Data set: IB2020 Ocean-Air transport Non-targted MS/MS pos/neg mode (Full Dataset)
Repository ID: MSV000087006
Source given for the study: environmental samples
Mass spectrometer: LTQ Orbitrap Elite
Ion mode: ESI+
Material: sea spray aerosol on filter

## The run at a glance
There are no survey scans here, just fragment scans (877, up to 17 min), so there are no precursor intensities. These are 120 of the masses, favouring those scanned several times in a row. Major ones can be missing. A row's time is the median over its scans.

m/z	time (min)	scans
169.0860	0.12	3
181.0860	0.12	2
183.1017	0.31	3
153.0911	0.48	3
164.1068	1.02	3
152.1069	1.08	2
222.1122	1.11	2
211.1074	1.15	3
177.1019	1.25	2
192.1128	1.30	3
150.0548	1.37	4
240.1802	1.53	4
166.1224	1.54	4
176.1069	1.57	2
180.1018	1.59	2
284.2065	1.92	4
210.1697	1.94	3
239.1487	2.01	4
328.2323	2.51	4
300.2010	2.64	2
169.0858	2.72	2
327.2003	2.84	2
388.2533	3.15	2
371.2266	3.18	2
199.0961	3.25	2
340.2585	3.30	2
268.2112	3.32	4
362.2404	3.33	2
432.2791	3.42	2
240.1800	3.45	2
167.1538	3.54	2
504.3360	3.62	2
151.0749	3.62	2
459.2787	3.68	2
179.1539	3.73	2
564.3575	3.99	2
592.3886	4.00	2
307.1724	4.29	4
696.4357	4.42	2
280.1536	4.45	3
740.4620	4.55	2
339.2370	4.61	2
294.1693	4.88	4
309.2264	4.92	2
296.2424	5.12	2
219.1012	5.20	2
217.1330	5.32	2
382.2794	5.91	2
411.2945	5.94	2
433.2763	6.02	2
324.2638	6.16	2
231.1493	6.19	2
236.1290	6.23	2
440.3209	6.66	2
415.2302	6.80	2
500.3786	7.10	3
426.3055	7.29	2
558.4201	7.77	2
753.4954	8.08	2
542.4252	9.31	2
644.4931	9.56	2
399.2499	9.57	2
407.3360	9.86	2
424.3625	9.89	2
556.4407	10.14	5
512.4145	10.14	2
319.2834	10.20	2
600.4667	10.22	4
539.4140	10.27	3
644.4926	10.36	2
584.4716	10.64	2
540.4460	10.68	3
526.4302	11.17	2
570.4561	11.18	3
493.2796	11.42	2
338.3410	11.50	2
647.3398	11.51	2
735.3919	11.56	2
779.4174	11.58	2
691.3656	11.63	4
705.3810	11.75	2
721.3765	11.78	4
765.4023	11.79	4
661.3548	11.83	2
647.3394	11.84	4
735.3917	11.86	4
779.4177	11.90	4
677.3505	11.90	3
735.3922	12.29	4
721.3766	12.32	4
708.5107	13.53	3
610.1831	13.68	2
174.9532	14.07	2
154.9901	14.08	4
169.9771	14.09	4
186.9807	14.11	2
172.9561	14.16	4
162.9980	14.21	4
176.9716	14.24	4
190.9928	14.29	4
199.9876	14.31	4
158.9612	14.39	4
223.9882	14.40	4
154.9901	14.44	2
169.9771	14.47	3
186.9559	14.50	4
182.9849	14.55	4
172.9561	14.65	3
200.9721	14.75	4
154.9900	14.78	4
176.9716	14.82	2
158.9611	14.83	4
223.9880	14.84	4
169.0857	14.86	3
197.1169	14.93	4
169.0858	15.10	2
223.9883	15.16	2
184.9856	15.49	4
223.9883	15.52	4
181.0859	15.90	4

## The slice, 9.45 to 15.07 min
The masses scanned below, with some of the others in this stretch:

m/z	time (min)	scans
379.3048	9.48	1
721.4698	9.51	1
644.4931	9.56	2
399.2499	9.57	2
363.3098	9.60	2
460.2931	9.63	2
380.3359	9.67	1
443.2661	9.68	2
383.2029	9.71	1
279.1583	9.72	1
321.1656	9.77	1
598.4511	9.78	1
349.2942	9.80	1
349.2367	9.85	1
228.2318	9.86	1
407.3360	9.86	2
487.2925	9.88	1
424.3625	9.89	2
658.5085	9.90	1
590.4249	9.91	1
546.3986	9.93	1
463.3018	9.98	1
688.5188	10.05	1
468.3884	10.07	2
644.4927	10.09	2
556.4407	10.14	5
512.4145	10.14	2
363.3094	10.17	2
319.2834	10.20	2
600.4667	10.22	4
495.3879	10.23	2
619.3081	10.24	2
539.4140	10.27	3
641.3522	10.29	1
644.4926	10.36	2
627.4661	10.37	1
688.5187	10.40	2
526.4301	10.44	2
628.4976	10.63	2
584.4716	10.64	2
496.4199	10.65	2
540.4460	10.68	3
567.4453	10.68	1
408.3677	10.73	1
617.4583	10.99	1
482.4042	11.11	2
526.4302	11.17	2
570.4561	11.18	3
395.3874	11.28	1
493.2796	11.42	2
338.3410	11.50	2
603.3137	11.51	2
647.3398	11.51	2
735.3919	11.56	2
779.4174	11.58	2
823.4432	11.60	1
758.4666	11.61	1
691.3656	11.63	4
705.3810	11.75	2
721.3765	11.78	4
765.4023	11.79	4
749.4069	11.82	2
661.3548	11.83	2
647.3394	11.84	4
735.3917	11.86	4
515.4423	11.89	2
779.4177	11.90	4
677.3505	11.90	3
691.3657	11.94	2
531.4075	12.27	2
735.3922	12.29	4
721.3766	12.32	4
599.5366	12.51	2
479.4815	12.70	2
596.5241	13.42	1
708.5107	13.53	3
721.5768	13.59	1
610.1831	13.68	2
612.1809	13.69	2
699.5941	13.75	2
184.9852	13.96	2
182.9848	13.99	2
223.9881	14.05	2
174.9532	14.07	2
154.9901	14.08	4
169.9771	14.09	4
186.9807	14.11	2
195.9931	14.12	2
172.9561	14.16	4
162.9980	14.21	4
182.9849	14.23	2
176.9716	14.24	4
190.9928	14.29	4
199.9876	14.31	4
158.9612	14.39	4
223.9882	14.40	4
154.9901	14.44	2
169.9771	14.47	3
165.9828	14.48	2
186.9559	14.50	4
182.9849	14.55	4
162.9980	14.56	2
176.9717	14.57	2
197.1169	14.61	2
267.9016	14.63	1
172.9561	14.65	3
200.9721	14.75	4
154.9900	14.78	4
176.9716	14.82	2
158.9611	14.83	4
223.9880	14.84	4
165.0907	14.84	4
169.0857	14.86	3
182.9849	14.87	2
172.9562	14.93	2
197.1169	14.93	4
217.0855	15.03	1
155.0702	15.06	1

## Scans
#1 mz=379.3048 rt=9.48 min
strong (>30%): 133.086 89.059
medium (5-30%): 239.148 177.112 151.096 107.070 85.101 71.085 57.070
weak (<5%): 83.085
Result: [M+H]+ of C20H42O6; a weak lead is 2-[2-[2-[2-(2-decoxyethoxy)ethoxy]ethoxy]ethoxy]ethanol, CCCCCCCCCCOCCOCCOCCOCCOCCO or something close to it. Likely class: Organooxygen compounds.
Peaks:
- 57.070 C4H9+
- 71.085 C5H11+
- 83.085 C6H11+
- 85.101 C6H13+
- 89.059 C4H9O2+
- 107.070 C4H11O3+
- 133.086 C6H13O3+
- 151.096 C6H15O4+
- 177.112 C8H17O4+
- 239.148 C10H23O6+

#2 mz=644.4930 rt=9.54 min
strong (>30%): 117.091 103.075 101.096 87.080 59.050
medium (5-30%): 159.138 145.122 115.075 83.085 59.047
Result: Likely formula C32H66O11 ([M+NH4]+, ion C32H70NO11+). Likely class: Organooxygen compounds. This scan alone may not settle the call.
Candidates for C32H66O11 [M+NH4]+, with the chance of each:
- CCCCCCCCCCCCOCCOCCOCCOCCOCCOCCOCCOCCOCCOCCO (0.30)
- CC(C)CC(C)CC(CC(C)C)OCCOCCOCCOCCOCCOCCOCCOCCOCCOCCO (0.05)
- CCCCCCCCCCC(C)OCCOCCOCCOCCOCCOCCOCCOCCOCCOCCO (in silico) (0.03)
- other (0.62)
Peaks:
- 59.050 C3H7O+
- 83.085 C6H11+
- 87.080 C5H11O+
- 101.096 C6H13O+
- 103.075 C5H11O2+
- 115.075 C6H11O2+
- 117.091 C6H13O2+
- 145.122 C8H17O2+
- 159.138 C9H19O2+

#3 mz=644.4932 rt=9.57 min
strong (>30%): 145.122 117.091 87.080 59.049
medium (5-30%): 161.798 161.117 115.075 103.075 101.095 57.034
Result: Tentative composition C32H70NO11+. Likely class: Organooxygen compounds.
Candidates for C32H66O11 [M+NH4]+, with the chance of each:
- CCOC(C)COC(C)COC(C)COC(C)COC(C)COC(C)COC(C)COC(C)COC(C)COC(C)CO (0.16)
- other (0.84)
Peaks:
- 57.034 C3H5O+
- 59.049 C3H7O+
- 87.080 C5H11O+
- 101.095 C6H13O+
- 103.075 C5H11O2+
- 115.075 C6H11O2+
- 117.091 C6H13O2+
- 145.122 C8H17O2+
- 161.117 C8H17O3+

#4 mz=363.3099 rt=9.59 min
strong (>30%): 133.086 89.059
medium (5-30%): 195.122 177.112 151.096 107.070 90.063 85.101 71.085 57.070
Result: [M+H]+ of C20H42O5; a weak lead is 3,6,9,12-Tetraoxatetracosan-1-ol, CCCCCCCCCCCCOCCOCCOCCOCCO or something close to it. Likely class: Organooxygen compounds.
Peaks:
- 57.070 C4H9+
- 71.085 C5H11+
- 85.101 C6H13+
- 107.070 C4H11O3+
- 151.096 C6H15O4+
- 195.122 C8H19O5+

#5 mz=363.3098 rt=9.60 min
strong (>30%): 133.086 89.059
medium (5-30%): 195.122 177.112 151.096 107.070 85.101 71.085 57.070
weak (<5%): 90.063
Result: [M+H]+ of C20H42O5; a weak lead is 3,6,9,12-Tetraoxatetracosan-1-ol, CCCCCCCCCCCCOCCOCCOCCOCCO or something close to it. Likely class: Organooxygen compounds.
Peaks:
- 57.070 C4H9+
- 71.085 C5H11+
- 85.101 C6H13+
- 107.070 C4H11O3+
- 151.096 C6H15O4+
- 195.122 C8H19O5+

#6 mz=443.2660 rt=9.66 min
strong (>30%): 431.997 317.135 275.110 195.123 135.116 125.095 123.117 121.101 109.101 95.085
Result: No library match. Formula: undetermined. Low-mass fragments fit 135.116 C10H15+, 123.117 C9H15+, 121.101 C9H13+, 109.101 C8H13+, 95.085 C7H11+.

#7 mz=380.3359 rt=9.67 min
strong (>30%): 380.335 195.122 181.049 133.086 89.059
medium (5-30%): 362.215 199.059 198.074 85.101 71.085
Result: Elutes with scan 4, and the two masses fit one molecule, C20H42O5, as [M+H]+ there and [M+NH4]+ here. Likely 3,6,9,12-Tetraoxatetracosan-1-ol, CCCCCCCCCCCCOCCOCCOCCOCCO or a close isomer (C20H42O5, [M+NH4]+). Likely class: Organooxygen compounds.
Peaks:
- 71.085 C5H11+
- 85.101 C6H13+
- 195.122 C8H19O5+
- 380.335 precursor

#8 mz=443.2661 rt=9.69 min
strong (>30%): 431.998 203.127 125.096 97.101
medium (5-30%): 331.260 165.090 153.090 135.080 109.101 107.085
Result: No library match. Formula: undetermined. Low-mass fragments fit 135.080 C9H11O+, 125.096 C8H13O+, 109.101 C8H13+, 107.085 C8H11+, 97.101 C7H13+.

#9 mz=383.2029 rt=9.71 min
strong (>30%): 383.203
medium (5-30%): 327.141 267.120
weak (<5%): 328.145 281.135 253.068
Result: Likely Tributyl citrate, CCCCOC(=O)CC(O)(CC(=O)OCCCC)C(=O)OCCCC (C18H32O7, [M+Na]+). Likely class: Carboxylic acids and derivatives.
Candidates for C18H32O7 [M+Na]+, with the chance of each:
- Tributyl citrate, CCCCOC(=O)CC(O)(CC(=O)OCCCC)C(=O)OCCCC (0.86)
- tris(2-methylpropyl) 2-hydroxypropane-1,2,3-tricarboxylate, CC(C)COC(=O)CC(O)(CC(=O)OCC(C)C)C(=O)OCC(C)C (0.06)
- other (0.08)
Peaks:
- 253.068 C10H14NaO6+
- 267.120 C12H20NaO5+
- 281.135 C13H22NaO5+
- 327.141 C14H24NaO7+ (C4H8 lost)
- 383.203 precursor

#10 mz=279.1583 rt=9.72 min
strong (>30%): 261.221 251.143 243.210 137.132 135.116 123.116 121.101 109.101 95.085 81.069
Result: Likely formula C16H22O4 ([M+H]+, ion C16H23O4+).
Peaks:
- 81.069 C6H9+
- 95.085 C7H11+
- 109.101 C8H13+
- 121.101 C9H13+
- 123.116 C9H15+
- 135.116 C10H15+
- 137.132 C10H17+

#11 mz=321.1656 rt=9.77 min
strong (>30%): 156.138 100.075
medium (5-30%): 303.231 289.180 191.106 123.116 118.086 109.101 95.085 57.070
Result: Tentative composition C16H26NaO5+. The call may need more than this one scan. Much of the strong signal is not assigned to this ion.

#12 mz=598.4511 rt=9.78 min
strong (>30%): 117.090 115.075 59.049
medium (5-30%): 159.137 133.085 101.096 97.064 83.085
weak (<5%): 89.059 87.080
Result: Likely formula C30H60O10 ([M+NH4]+, ion C30H64NO10+). Likely class: Organooxygen compounds.
Peaks:
- 59.049 C3H7O+
- 83.085 C6H11+
- 87.080 C5H11O+
- 97.064 C6H9O+
- 101.096 C6H13O+
- 115.075 C6H11O2+
- 117.090 C6H13O2+
- 133.085 C6H13O3+
- 159.137 C9H19O2+

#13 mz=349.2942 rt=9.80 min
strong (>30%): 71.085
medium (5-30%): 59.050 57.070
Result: Tentative composition C19H41O5+.
Candidates for C19H40O5 [M+H]+, with the chance of each:
- CCCCCCCOCC(C)OCC(C)OCC(C)OCC(C)O (0.14)
- 2-[2-[2-(2-heptoxypropoxy)propoxy]propoxy]propan-1-ol, CCCCCCCOC(C)COC(C)COC(C)COC(C)CO (0.06)
- CCCCCC(C)OC(C)COC(C)COC(C)COC(C)CO (0.05)
- other (0.75)
Peaks:
- 57.070 C4H9+
- 59.050 C3H7O+
- 71.085 C5H11+

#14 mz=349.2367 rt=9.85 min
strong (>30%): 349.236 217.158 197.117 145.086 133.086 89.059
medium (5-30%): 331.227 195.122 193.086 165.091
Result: Tentatively COC(=O)CC1(C)CCC2(O1)C(C)=CC(=O)C1C(C)(C)CCCC12C (C21H32O4, [M+H]+). Likely class: Prenol lipids.
Candidates for C21H32O4 [M+H]+, with the chance of each:
- COC(=O)CC1(C)CCC2(O1)C(C)=CC(=O)C1C(C)(C)CCCC12C (0.59)
- other (0.41)
Peaks:
- 145.086 C7H13O3+
- 165.091 C10H13O2+
- 193.086 C11H13O3+
- 197.117 C11H17O3+
- 217.158 C15H21O+
- 331.227 C21H31O3+ (H2O lost)
- 349.236 precursor

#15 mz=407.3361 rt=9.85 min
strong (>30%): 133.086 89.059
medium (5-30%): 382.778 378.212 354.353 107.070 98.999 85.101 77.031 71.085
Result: Likely formula C22H46O6 ([M+H]+, ion C22H47O6+).
Candidates for C22H46O6 [M+H]+, with the chance of each:
- Laureth-5, CCCCCCCCCCCCOCCOCCOCCOCCOCCO (0.38)
- CCCCCCCCCCC(C)OCCOCCOCCOCCOCCO (0.03)
- other (0.59)
Peaks:
- 71.085 C5H11+
- 85.101 C6H13+
- 107.070 C4H11O3+

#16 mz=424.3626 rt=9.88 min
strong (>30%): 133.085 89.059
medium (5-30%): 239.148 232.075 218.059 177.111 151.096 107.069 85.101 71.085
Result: Appears at about the same time as scan 15, and together they fit one molecule, C22H46O6, as [M+H]+ there and [M+NH4]+ here. Likely Laureth-5, CCCCCCCCCCCCOCCOCCOCCOCCOCCO or a close isomer (C22H46O6, [M+NH4]+). Likely class: Organooxygen compounds.
Candidates for C22H46O6 [M+NH4]+, with the chance of each:
- Laureth-5, CCCCCCCCCCCCOCCOCCOCCOCCOCCO (0.46)
- CCCCCCCCCCC(C)OCCOCCOCCOCCOCCO (0.17)
- CCCCCCCCCC(CC)OCCOCCOCCOCCOCCO (0.09)
- CCCCCCCC(CCCC)OCCOCCOCCOCCOCCO (0.04)
- other (0.24)
Peaks:
- 71.085 C5H11+
- 85.101 C6H13+
- 107.069 C4H11O3+
- 151.096 C6H15O4+
- 239.148 C10H23O6+

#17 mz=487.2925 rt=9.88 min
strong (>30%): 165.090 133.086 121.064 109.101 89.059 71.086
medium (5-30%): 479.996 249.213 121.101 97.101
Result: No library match. Formula: undetermined. Low-mass fragments fit 133.086 C6H13O3+, 121.101 C9H13+, 109.101 C8H13+, 97.101 C7H13+, 89.059 C4H9O2+, 71.086 C5H11+. Commonly read as 133.086 (polyethylene glycol unit), 89.059 (polyethylene glycol unit), though other structures fit.

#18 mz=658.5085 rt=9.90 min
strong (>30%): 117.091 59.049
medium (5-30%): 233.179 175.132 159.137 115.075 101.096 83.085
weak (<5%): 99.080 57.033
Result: Likely formula C33H68O11 ([M+NH4]+, ion C33H72NO11+). Likely class: Organooxygen compounds. This scan alone may not settle the call.
Candidates for C33H68O11 [M+NH4]+, with the chance of each:
- CCCOC(C)COC(C)COC(C)COC(C)COC(C)COC(C)COC(C)COC(C)COC(C)COC(C)CO (0.22)
- CC(O)COC(C)COC(C)COC(C)COC(C)COC(C)COC(C)COC(C)COC(C)COC(C)COC(C)C (in silico) (0.10)
- other (0.68)
Peaks:
- 57.033 C3H5O+
- 59.049 C3H7O+
- 83.085 C6H11+
- 99.080 C6H11O+
- 101.096 C6H13O+
- 115.075 C6H11O2+
- 117.091 C6H13O2+
- 159.137 C9H19O2+
- 175.132 C9H19O3+

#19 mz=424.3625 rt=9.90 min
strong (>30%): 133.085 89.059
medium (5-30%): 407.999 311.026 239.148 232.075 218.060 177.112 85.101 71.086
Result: Comes out with scan 15, and the two masses fit one molecule, C22H46O6, as [M+H]+ there and [M+NH4]+ here. Likely Laureth-5, CCCCCCCCCCCCOCCOCCOCCOCCOCCO or a close isomer (C22H46O6, [M+NH4]+). Likely class: Organooxygen compounds.
Candidates for C22H46O6 [M+NH4]+, with the chance of each:
- Laureth-5, CCCCCCCCCCCCOCCOCCOCCOCCOCCO (0.46)
- CCCCCCCCCCC(C)OCCOCCOCCOCCOCCO (0.17)
- CCCCCCCCCC(CC)OCCOCCOCCOCCOCCO (0.09)
- CCCCCCCC(CCCC)OCCOCCOCCOCCOCCO (0.04)
- other (0.24)
Peaks:
- 71.086 C5H11+
- 85.101 C6H13+
- 239.148 C10H23O6+

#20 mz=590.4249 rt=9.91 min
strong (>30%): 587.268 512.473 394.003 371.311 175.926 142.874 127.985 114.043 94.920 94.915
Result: Composition C31H60NO9+; not identified further. This scan alone may not settle the call.

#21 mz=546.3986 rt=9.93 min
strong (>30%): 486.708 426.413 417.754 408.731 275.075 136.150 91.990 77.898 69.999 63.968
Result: Composition C29H56NO8+; not identified further. This scan alone may not settle the call.

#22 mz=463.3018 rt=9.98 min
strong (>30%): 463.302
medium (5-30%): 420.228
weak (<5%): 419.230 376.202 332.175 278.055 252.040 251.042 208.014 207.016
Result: Composition C25H44NaO6+; not identified further. Another ion of the same compound would help confirm this.

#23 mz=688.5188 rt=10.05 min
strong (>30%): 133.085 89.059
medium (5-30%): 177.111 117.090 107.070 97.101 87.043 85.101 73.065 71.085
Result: [M+NH4]+ of C34H70O12; a weak lead is CCCCCCCCCCCCOCCOCCOCCOCCOCCOCCOCCOCCOCCOCCOCCO or something close to it. Likely class: Organooxygen compounds.
Peaks:
- 71.085 C5H11+
- 73.065 C4H9O+
- 85.101 C6H13+
- 87.043 C4H7O2+
- 89.059 C4H9O2+
- 97.101 C7H13+
- 107.070 C4H11O3+
- 117.090 C6H13O2+
- 133.085 C6H13O3+
- 177.111 C8H17O4+

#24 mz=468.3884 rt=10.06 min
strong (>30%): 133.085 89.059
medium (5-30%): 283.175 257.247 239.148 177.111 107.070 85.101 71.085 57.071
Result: Likely formula C24H50O7 ([M+NH4]+, ion C24H54NO7+). Likely class: Organooxygen compounds.
Candidates for C24H50O7 [M+NH4]+, with the chance of each:
- Hexaethylene glycol monododecyl ether, CCCCCCCCCCCCOCCOCCOCCOCCOCCOCCO (0.38)
- CCCCCCCCCCC(C)OCCOCCOCCOCCOCCOCCO (in silico) (0.05)
- other (0.57)
Peaks:
- 57.071 C4H9+
- 71.085 C5H11+
- 85.101 C6H13+
- 107.070 C4H11O3+
- 239.148 C10H23O6+
- 257.247 C16H33O2+
- 283.175 C12H27O7+

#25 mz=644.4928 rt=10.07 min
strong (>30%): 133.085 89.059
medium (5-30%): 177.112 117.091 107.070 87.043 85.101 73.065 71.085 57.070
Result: [M+NH4]+ of C32H66O11; a weak lead is CCCCCCCCCCCCOCCOCCOCCOCCOCCOCCOCCOCCOCCOCCO or something close to it. Likely class: Organooxygen compounds.
Peaks:
- 57.070 C4H9+
- 71.085 C5H11+
- 73.065 C4H9O+
- 85.101 C6H13+
- 87.043 C4H7O2+
- 89.059 C4H9O2+
- 107.070 C4H11O3+
- 117.091 C6H13O2+
- 133.085 C6H13O3+
- 177.112 C8H17O4+

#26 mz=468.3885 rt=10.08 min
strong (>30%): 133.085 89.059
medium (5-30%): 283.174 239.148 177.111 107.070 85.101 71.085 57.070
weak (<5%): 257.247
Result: [M+NH4]+ of C24H50O7; a weak lead is Hexaethylene glycol monododecyl ether, CCCCCCCCCCCCOCCOCCOCCOCCOCCOCCO or something close to it. Likely class: Organooxygen compounds.
Peaks:
- 57.070 C4H9+
- 71.085 C5H11+
- 85.101 C6H13+
- 107.070 C4H11O3+
- 239.148 C10H23O6+
- 257.247 C16H33O2+
- 283.174 C12H27O7+

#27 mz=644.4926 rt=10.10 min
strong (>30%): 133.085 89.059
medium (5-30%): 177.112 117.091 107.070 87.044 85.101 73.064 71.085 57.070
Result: [M+NH4]+ of C32H66O11; a weak lead is CCCCCCCCCCCCOCCOCCOCCOCCOCCOCCOCCOCCOCCOCCO or something close to it. Likely class: Organooxygen compounds.
Peaks:
- 57.070 C4H9+
- 71.085 C5H11+
- 73.064 C4H9O+
- 85.101 C6H13+
- 87.044 C4H7O2+
- 89.059 C4H9O2+
- 107.070 C4H11O3+
- 117.091 C6H13O2+
- 133.085 C6H13O3+
- 177.112 C8H17O4+

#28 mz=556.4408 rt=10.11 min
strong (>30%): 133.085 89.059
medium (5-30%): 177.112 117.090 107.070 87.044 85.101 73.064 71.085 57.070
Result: Likely Octaethylene glycol monododecyl ether, CCCCCCCCCCCCOCCOCCOCCOCCOCCOCCOCCOCCO or a close isomer (C28H58O9, [M+NH4]+). Likely class: Organooxygen compounds.
Peaks:
- 57.070 C4H9+
- 71.085 C5H11+
- 73.064 C4H9O+
- 85.101 C6H13+
- 87.044 C4H7O2+
- 89.059 C4H9O2+
- 107.070 C4H11O3+
- 117.090 C6H13O2+
- 133.085 C6H13O3+
- 177.112 C8H17O4+

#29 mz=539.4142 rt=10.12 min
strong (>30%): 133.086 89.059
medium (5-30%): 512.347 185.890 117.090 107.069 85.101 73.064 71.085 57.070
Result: [M+H]+ of C28H58O9; a weak lead is Octaethylene glycol monododecyl ether, CCCCCCCCCCCCOCCOCCOCCOCCOCCOCCOCCOCCO or something close to it. Likely class: Organooxygen compounds.
Peaks:
- 57.070 C4H9+
- 71.085 C5H11+
- 73.064 C4H9O+
- 85.101 C6H13+
- 89.059 C4H9O2+
- 107.069 C4H11O3+
- 117.090 C6H13O2+
- 133.086 C6H13O3+

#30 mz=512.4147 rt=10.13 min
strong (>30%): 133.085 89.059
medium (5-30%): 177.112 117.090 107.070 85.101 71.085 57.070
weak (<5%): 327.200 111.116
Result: [M+NH4]+ of C26H54O8; a weak lead is Dodecylheptaglycol, CCCCCCCCCCCCOCCOCCOCCOCCOCCOCCOCCO or something close to it. Likely class: Organooxygen compounds.
Peaks:
- 57.070 C4H9+
- 71.085 C5H11+
- 85.101 C6H13+
- 89.059 C4H9O2+
- 107.070 C4H11O3+
- 111.116 C8H15+
- 117.090 C6H13O2+
- 133.085 C6H13O3+
- 177.112 C8H17O4+
- 327.200 C14H31O8+

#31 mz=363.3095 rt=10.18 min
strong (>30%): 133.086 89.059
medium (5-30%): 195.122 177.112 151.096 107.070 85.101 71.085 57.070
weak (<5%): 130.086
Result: [M+H]+ of C20H42O5; a weak lead is 3,6,9,12-Tetraoxatetracosan-1-ol, CCCCCCCCCCCCOCCOCCOCCOCCO or something close to it. Likely class: Organooxygen compounds.
Peaks:
- 57.070 C4H9+
- 71.085 C5H11+
- 85.101 C6H13+
- 107.070 C4H11O3+
- 151.096 C6H15O4+
- 195.122 C8H19O5+

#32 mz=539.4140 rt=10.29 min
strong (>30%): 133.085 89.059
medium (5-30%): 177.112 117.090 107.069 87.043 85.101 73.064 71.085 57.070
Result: Likely Octaethylene glycol monododecyl ether, CCCCCCCCCCCCOCCOCCOCCOCCOCCOCCOCCOCCO or a close isomer (C28H58O9, [M+H]+). Likely class: Organooxygen compounds.
Peaks:
- 57.070 C4H9+
- 71.085 C5H11+
- 73.064 C4H9O+
- 85.101 C6H13+
- 87.043 C4H7O2+
- 89.059 C4H9O2+
- 107.069 C4H11O3+
- 117.090 C6H13O2+
- 133.085 C6H13O3+
- 177.112 C8H17O4+

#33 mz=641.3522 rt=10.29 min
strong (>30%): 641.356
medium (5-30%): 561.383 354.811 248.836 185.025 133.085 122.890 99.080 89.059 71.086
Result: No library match. Formula: undetermined. Low-mass fragments fit 133.085 C6H13O3+, 99.080 C6H11O+, 89.059 C4H9O2+, 71.086 C5H11+. Commonly read as 133.085 (polyethylene glycol unit), 89.059 (polyethylene glycol unit), though other structures fit.

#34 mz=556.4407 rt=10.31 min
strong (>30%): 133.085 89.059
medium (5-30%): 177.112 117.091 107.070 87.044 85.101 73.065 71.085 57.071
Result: Likely Octaethylene glycol monododecyl ether, CCCCCCCCCCCCOCCOCCOCCOCCOCCOCCOCCOCCO or a close isomer (C28H58O9, [M+NH4]+). Likely class: Organooxygen compounds.
Peaks:
- 57.071 C4H9+
- 71.085 C5H11+
- 73.065 C4H9O+
- 85.101 C6H13+
- 87.044 C4H7O2+
- 89.059 C4H9O2+
- 107.070 C4H11O3+
- 117.091 C6H13O2+
- 133.085 C6H13O3+
- 177.112 C8H17O4+

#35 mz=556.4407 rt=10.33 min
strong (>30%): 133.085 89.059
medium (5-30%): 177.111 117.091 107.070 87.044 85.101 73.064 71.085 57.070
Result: [M+NH4]+ of C28H58O9; a weak lead is Octaethylene glycol monododecyl ether, CCCCCCCCCCCCOCCOCCOCCOCCOCCOCCOCCOCCO or something close to it. Likely class: Organooxygen compounds.
Peaks:
- 57.070 C4H9+
- 71.085 C5H11+
- 73.064 C4H9O+
- 85.101 C6H13+
- 87.044 C4H7O2+
- 89.059 C4H9O2+
- 107.070 C4H11O3+
- 117.091 C6H13O2+
- 133.085 C6H13O3+
- 177.111 C8H17O4+

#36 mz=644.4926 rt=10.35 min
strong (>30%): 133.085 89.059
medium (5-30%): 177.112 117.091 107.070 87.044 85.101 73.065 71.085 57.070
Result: [M+NH4]+ of C32H66O11; a weak lead is CCCCCCCCCCCCOCCOCCOCCOCCOCCOCCOCCOCCOCCOCCO or something close to it. Likely class: Organooxygen compounds.
Peaks:
- 57.070 C4H9+
- 71.085 C5H11+
- 73.065 C4H9O+
- 85.101 C6H13+
- 87.044 C4H7O2+
- 89.059 C4H9O2+
- 107.070 C4H11O3+
- 117.091 C6H13O2+
- 133.085 C6H13O3+
- 177.112 C8H17O4+

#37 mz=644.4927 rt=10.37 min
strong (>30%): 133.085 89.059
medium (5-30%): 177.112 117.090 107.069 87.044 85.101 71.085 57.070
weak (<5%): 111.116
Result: [M+NH4]+ of C32H66O11; a weak lead is CCCCCCCCCCCCOCCOCCOCCOCCOCCOCCOCCOCCOCCOCCO or something close to it. Likely class: Organooxygen compounds.
Peaks:
- 57.070 C4H9+
- 71.085 C5H11+
- 85.101 C6H13+
- 87.044 C4H7O2+
- 89.059 C4H9O2+
- 107.069 C4H11O3+
- 111.116 C8H15+
- 117.090 C6H13O2+
- 133.085 C6H13O3+
- 177.112 C8H17O4+

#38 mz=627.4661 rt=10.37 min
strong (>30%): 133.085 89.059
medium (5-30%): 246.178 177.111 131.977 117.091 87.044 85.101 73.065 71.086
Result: Comes out with scan 36, and the two masses fit one molecule, C32H66O11, as [M+NH4]+ there and [M+H]+ here. [M+H]+ of C32H66O11; a weak lead is CCCCCCCCCCCCOCCOCCOCCOCCOCCOCCOCCOCCOCCOCCO or something close to it. Likely class: Organooxygen compounds.
Candidates for C32H66O11 [M+H]+, with the chance of each:
- CCCCCCCCCCCCOCCOCCOCCOCCOCCOCCOCCOCCOCCOCCO (0.49)
- other (0.51)
Peaks:
- 71.086 C5H11+
- 73.065 C4H9O+
- 85.101 C6H13+
- 87.044 C4H7O2+
- 89.059 C4H9O2+
- 117.091 C6H13O2+
- 133.085 C6H13O3+
- 177.111 C8H17O4+

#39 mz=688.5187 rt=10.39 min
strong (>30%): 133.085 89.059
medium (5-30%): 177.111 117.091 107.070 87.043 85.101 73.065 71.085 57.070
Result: [M+NH4]+ of C34H70O12; a weak lead is CCCCCCCCCCCCOCCOCCOCCOCCOCCOCCOCCOCCOCCOCCOCCO or something close to it. Likely class: Organooxygen compounds.
Peaks:
- 57.070 C4H9+
- 71.085 C5H11+
- 73.065 C4H9O+
- 85.101 C6H13+
- 87.043 C4H7O2+
- 89.059 C4H9O2+
- 107.070 C4H11O3+
- 117.091 C6H13O2+
- 133.085 C6H13O3+
- 177.111 C8H17O4+

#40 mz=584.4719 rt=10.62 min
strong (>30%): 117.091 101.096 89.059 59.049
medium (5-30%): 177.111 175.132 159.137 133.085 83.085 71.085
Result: Tentative composition C30H66NO9+.
Peaks:
- 59.049 C3H7O+
- 71.085 C5H11+
- 83.085 C6H11+
- 89.059 C4H9O2+
- 101.096 C6H13O+
- 117.091 C6H13O2+
- 133.085 C6H13O3+
- 159.137 C9H19O2+
- 175.132 C9H19O3+
- 177.111 C8H17O4+

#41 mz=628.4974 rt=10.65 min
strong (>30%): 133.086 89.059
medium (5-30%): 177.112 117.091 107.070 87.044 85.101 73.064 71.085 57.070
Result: Likely formula C32H66O10 ([M+NH4]+, ion C32H70NO10+). Likely class: Organooxygen compounds.
Peaks:
- 57.070 C4H9+
- 71.085 C5H11+
- 73.064 C4H9O+
- 85.101 C6H13+
- 87.044 C4H7O2+
- 89.059 C4H9O2+
- 107.070 C4H11O3+
- 117.091 C6H13O2+
- 133.086 C6H13O3+
- 177.112 C8H17O4+

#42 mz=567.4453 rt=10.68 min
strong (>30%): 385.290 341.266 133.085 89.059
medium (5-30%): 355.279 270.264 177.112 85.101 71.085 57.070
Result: [M+H]+ of C30H62O9; a weak lead is CCCCCCCCCCCCCCOCCOCCOCCOCCOCCOCCOCCOCCO or something close to it.

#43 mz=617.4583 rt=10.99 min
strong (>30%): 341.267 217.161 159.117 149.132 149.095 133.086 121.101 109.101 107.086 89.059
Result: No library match. Formula: undetermined. Low-mass fragments fit 159.117 C12H15+, 149.132 C11H17+, 149.095 C10H13O+, 133.086 C6H13O3+, 121.101 C9H13+, 107.086 C8H11+, 89.059 C4H9O2+. Commonly read as 133.086 (polyethylene glycol unit), 89.059 (polyethylene glycol unit), though other structures fit.

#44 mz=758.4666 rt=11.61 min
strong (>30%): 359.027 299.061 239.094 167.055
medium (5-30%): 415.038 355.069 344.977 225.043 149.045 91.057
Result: Reads as siloxane background ion.

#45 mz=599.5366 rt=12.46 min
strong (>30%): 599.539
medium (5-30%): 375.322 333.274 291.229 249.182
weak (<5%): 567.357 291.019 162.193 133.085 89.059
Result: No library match. Formula: undetermined. Low-mass fragments fit 133.085 C6H13O3+, 89.059 C4H9O2+. Commonly read as 133.085 (polyethylene glycol unit), 89.059 (polyethylene glycol unit), though other structures fit.

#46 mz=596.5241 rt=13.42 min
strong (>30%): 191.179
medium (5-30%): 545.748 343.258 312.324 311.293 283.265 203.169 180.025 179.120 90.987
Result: Tentative composition C36H70NO5+.
Peaks:
- 191.179 C14H23+
- 311.293 C20H39O2+

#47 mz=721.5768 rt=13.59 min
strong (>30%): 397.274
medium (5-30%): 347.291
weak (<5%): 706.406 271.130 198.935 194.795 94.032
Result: Tentative composition C42H82NaO5S+. Another ion of the same compound would help confirm this.
Peaks:
- 347.291 C21H40NaO2+
- 397.274 C21H42NaO3S+

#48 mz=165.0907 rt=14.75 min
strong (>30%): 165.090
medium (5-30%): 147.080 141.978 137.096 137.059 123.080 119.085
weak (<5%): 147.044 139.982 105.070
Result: Likely formula C10H12O2 ([M+H]+, ion C10H13O2+).
Candidates for C10H12O2 [M+H]+, with the chance of each:
- Duroquinone, CC1=C(C)C(=O)C(C)=C(C)C1=O (0.35)
- 7a-methyl-2,3,6,7-tetrahydroindene-1,5-dione, CC12CCC(=O)C=C1CCC2=O (0.04)
- other (0.61)
Peaks:
- 105.070 C8H9+ (C2H4O2 lost)
- 119.085 C9H11+ (CH2O2 lost)
- 123.080 C8H11O+ (C2H2O lost)
- 137.059 C8H9O2+ (C2H4 lost)
- 137.096 C9H13O+ (CO lost)
- 147.080 C10H11O+ (H2O lost)
- 165.090 precursor

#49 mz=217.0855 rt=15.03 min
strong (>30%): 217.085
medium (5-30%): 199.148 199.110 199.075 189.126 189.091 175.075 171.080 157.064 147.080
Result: Likely formula C13H12O3 ([M+H]+, ion C13H13O3+).
Peaks:
- 147.080 C10H11O+ (C3H2O2 lost)
- 157.064 C11H9O+ (C2H4O2 lost)
- 171.080 C12H11O+ (CH2O2 lost)
- 175.075 C11H11O2+ (C2H2O lost)
- 189.091 C12H13O2+ (CO lost)
- 199.075 C13H11O2+ (H2O lost)
- 217.085 precursor

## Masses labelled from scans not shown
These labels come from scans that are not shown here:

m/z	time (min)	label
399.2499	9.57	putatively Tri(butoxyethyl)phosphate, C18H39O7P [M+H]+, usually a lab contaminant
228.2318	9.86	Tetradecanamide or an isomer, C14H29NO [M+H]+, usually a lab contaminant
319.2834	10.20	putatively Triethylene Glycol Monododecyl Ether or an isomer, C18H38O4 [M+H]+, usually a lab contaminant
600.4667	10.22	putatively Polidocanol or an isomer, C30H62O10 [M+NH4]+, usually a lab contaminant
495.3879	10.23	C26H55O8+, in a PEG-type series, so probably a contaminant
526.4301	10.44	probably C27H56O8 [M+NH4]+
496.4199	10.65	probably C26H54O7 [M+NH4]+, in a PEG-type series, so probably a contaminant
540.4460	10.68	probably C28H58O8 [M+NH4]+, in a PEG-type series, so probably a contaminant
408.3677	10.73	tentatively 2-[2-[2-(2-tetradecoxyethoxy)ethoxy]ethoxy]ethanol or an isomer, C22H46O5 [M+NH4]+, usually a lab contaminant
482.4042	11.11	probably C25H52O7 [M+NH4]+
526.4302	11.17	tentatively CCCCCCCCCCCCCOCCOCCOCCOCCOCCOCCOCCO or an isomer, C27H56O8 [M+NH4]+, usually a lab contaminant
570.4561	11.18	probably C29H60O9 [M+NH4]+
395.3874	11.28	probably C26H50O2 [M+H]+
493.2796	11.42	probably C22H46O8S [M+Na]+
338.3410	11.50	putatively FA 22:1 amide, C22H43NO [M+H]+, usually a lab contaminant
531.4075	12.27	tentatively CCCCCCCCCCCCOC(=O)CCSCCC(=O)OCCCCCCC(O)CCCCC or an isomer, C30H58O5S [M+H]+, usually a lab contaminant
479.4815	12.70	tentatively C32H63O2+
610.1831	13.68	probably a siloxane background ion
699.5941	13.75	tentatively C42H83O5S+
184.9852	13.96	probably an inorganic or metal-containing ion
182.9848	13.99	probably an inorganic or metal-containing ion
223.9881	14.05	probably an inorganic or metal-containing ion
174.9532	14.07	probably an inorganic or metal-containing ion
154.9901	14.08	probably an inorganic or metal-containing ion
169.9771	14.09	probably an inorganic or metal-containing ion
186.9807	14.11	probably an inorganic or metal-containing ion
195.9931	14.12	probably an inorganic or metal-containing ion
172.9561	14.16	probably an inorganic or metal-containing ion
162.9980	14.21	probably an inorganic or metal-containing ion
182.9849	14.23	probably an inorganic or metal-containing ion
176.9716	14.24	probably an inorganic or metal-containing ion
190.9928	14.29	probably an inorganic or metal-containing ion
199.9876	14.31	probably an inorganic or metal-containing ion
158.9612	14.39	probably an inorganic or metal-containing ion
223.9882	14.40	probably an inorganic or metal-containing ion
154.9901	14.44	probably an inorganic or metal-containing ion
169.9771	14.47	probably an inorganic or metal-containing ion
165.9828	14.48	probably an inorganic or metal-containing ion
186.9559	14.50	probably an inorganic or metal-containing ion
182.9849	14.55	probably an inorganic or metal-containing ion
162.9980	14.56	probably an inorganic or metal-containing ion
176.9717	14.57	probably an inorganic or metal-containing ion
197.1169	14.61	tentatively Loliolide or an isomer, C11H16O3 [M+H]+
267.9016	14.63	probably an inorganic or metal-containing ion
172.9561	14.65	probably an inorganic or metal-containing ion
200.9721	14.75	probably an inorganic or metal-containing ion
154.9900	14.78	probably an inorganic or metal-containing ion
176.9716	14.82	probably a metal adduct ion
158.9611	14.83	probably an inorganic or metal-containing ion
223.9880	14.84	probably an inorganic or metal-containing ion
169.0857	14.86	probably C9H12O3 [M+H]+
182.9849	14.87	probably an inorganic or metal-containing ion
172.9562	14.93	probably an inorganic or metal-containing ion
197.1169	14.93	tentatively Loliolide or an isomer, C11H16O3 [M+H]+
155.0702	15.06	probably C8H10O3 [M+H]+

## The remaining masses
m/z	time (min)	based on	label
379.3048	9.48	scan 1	tentatively 2-[2-[2-[2-(2-decoxyethoxy)ethoxy]ethoxy]ethoxy]ethanol or an isomer, C20H42O6 [M+H]+, usually a lab contaminant
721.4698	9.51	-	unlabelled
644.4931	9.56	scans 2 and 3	probably C32H66O11 [M+NH4]+, in a PEG-type series, so probably a contaminant
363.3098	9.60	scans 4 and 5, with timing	probably [M+H]+ of the molecule that gives 380.3359 (likely 3,6,9,12-Tetraoxatetracosan-1-ol or an isomer), usually a lab contaminant
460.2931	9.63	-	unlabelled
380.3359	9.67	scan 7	likely 3,6,9,12-Tetraoxatetracosan-1-ol or an isomer, C20H42O5 [M+NH4]+, usually a lab contaminant
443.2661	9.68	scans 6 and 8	unlabelled
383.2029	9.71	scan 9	likely Tributyl citrate, C18H32O7 [M+Na]+, usually a lab contaminant
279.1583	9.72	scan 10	probably C16H22O4 [M+H]+
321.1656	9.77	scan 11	tentatively C16H26NaO5+ (the spectrum may be mixed)
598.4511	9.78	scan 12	probably C30H60O10 [M+NH4]+
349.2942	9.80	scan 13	tentatively C19H41O5+
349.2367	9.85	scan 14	tentatively COC(=O)CC1(C)CCC2(O1)C(C)=CC(=O)C1C(C)(C)CCCC12C, C21H32O4 [M+H]+
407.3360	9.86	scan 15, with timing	probably [M+H]+ of the molecule that gives 424.3625 (likely Laureth-5 or an isomer), usually a lab contaminant
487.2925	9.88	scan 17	unlabelled
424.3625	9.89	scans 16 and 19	likely Laureth-5 or an isomer, C22H46O6 [M+NH4]+, usually a lab contaminant
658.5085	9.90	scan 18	probably C33H68O11 [M+NH4]+
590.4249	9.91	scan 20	probably C31H60NO9+
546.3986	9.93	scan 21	probably C29H56NO8+
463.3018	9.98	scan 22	probably C25H44NaO6+
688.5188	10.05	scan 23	tentatively CCCCCCCCCCCCOCCOCCOCCOCCOCCOCCOCCOCCOCCOCCOCCO or an isomer, C34H70O12 [M+NH4]+, usually a lab contaminant
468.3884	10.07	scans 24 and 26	tentatively Hexaethylene glycol monododecyl ether or an isomer, C24H50O7 [M+NH4]+, usually a lab contaminant
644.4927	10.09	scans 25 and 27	tentatively CCCCCCCCCCCCOCCOCCOCCOCCOCCOCCOCCOCCOCCOCCO or an isomer, C32H66O11 [M+NH4]+, usually a lab contaminant
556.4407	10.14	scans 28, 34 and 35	likely Octaethylene glycol monododecyl ether or an isomer, C28H58O9 [M+NH4]+, usually a lab contaminant
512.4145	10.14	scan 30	tentatively Dodecylheptaglycol or an isomer, C26H54O8 [M+NH4]+, usually a lab contaminant
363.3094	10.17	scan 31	tentatively 3,6,9,12-Tetraoxatetracosan-1-ol or an isomer, C20H42O5 [M+H]+, usually a lab contaminant
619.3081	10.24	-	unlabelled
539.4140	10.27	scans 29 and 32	likely Octaethylene glycol monododecyl ether or an isomer, C28H58O9 [M+H]+, usually a lab contaminant
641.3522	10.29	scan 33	unlabelled
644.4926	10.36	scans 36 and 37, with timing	probably [M+NH4]+ of the molecule that gives 627.4661 (tentatively CCCCCCCCCCCCOCCOCCOCCOCCOCCOCCOCCOCCOCCOCCO or an isomer), usually a lab contaminant
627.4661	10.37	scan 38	tentatively CCCCCCCCCCCCOCCOCCOCCOCCOCCOCCOCCOCCOCCOCCO or an isomer, C32H66O11 [M+H]+, usually a lab contaminant
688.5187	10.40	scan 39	tentatively CCCCCCCCCCCCOCCOCCOCCOCCOCCOCCOCCOCCOCCOCCOCCO or an isomer, C34H70O12 [M+NH4]+, usually a lab contaminant
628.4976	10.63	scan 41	probably C32H66O10 [M+NH4]+, in a PEG-type series, so probably a contaminant
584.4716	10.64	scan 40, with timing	probably [M+NH4]+ of the molecule that gives 567.4453 (tentatively CCCCCCCCCCCCCCOCCOCCOCCOCCOCCOCCOCCOCCO or an isomer), usually a lab contaminant
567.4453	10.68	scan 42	tentatively CCCCCCCCCCCCCCOCCOCCOCCOCCOCCOCCOCCOCCO or an isomer, C30H62O9 [M+H]+, usually a lab contaminant
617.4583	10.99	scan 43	unlabelled
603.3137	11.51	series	likely a PEG-type polymer or detergent, one of a series 44.026 Da apart in neutral mass
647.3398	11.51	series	likely a PEG-type polymer or detergent, one of a series 44.026 Da apart in neutral mass
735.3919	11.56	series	likely a PEG-type polymer or detergent, one of a series 44.026 Da apart in neutral mass
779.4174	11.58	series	likely a PEG-type polymer or detergent, one of a series 44.026 Da apart in neutral mass
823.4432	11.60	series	likely a PEG-type polymer or detergent, one of a series 44.026 Da apart in neutral mass
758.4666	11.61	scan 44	probably a siloxane background ion
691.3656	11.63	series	likely a PEG-type polymer or detergent, one of a series 44.026 Da apart in neutral mass
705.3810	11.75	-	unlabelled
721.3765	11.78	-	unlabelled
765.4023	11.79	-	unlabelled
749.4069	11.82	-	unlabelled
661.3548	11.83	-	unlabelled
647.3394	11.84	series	likely a PEG-type polymer or detergent, one of a series 44.026 Da apart in neutral mass
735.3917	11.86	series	likely a PEG-type polymer or detergent, one of a series 44.026 Da apart in neutral mass
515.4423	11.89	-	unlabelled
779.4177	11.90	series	likely a PEG-type polymer or detergent, one of a series 44.026 Da apart in neutral mass
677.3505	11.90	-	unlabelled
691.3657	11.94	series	likely a PEG-type polymer or detergent, one of a series 44.026 Da apart in neutral mass
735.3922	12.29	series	likely a PEG-type polymer or detergent, one of a series 44.026 Da apart in neutral mass
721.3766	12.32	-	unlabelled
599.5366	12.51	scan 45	unlabelled
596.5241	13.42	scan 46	tentatively C36H70NO5+
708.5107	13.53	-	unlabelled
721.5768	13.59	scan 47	tentatively C42H82NaO5S+
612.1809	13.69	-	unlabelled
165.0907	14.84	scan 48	probably C10H12O2 [M+H]+
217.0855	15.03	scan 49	probably C13H12O3 [M+H]+

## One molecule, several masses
- At 9.67 min, 2 masses probably come from one molecule, likely 3,6,9,12-Tetraoxatetracosan-1-ol or an isomer (C20H42O5), usually a lab contaminant: 380.3359 [M+NH4]+ and 363.3098 [M+H]+.
- At 9.89 min, 2 masses probably come from one molecule, likely Laureth-5 or an isomer (C22H46O6), usually a lab contaminant: 424.3625 [M+NH4]+ and 407.3360 [M+H]+.
- At 10.37 min, 2 masses probably come from one molecule, tentatively CCCCCCCCCCCCOCCOCCOCCOCCOCCOCCOCCOCCOCCOCCO or an isomer (C32H66O11), usually a lab contaminant: 627.4661 [M+H]+ and 644.4926 [M+NH4]+.
- At 10.68 min, 2 masses probably come from one molecule, tentatively CCCCCCCCCCCCCCOCCOCCOCCOCCOCCOCCOCCOCCO or an isomer (C30H62O9), usually a lab contaminant: 567.4453 [M+H]+ and 584.4716 [M+NH4]+.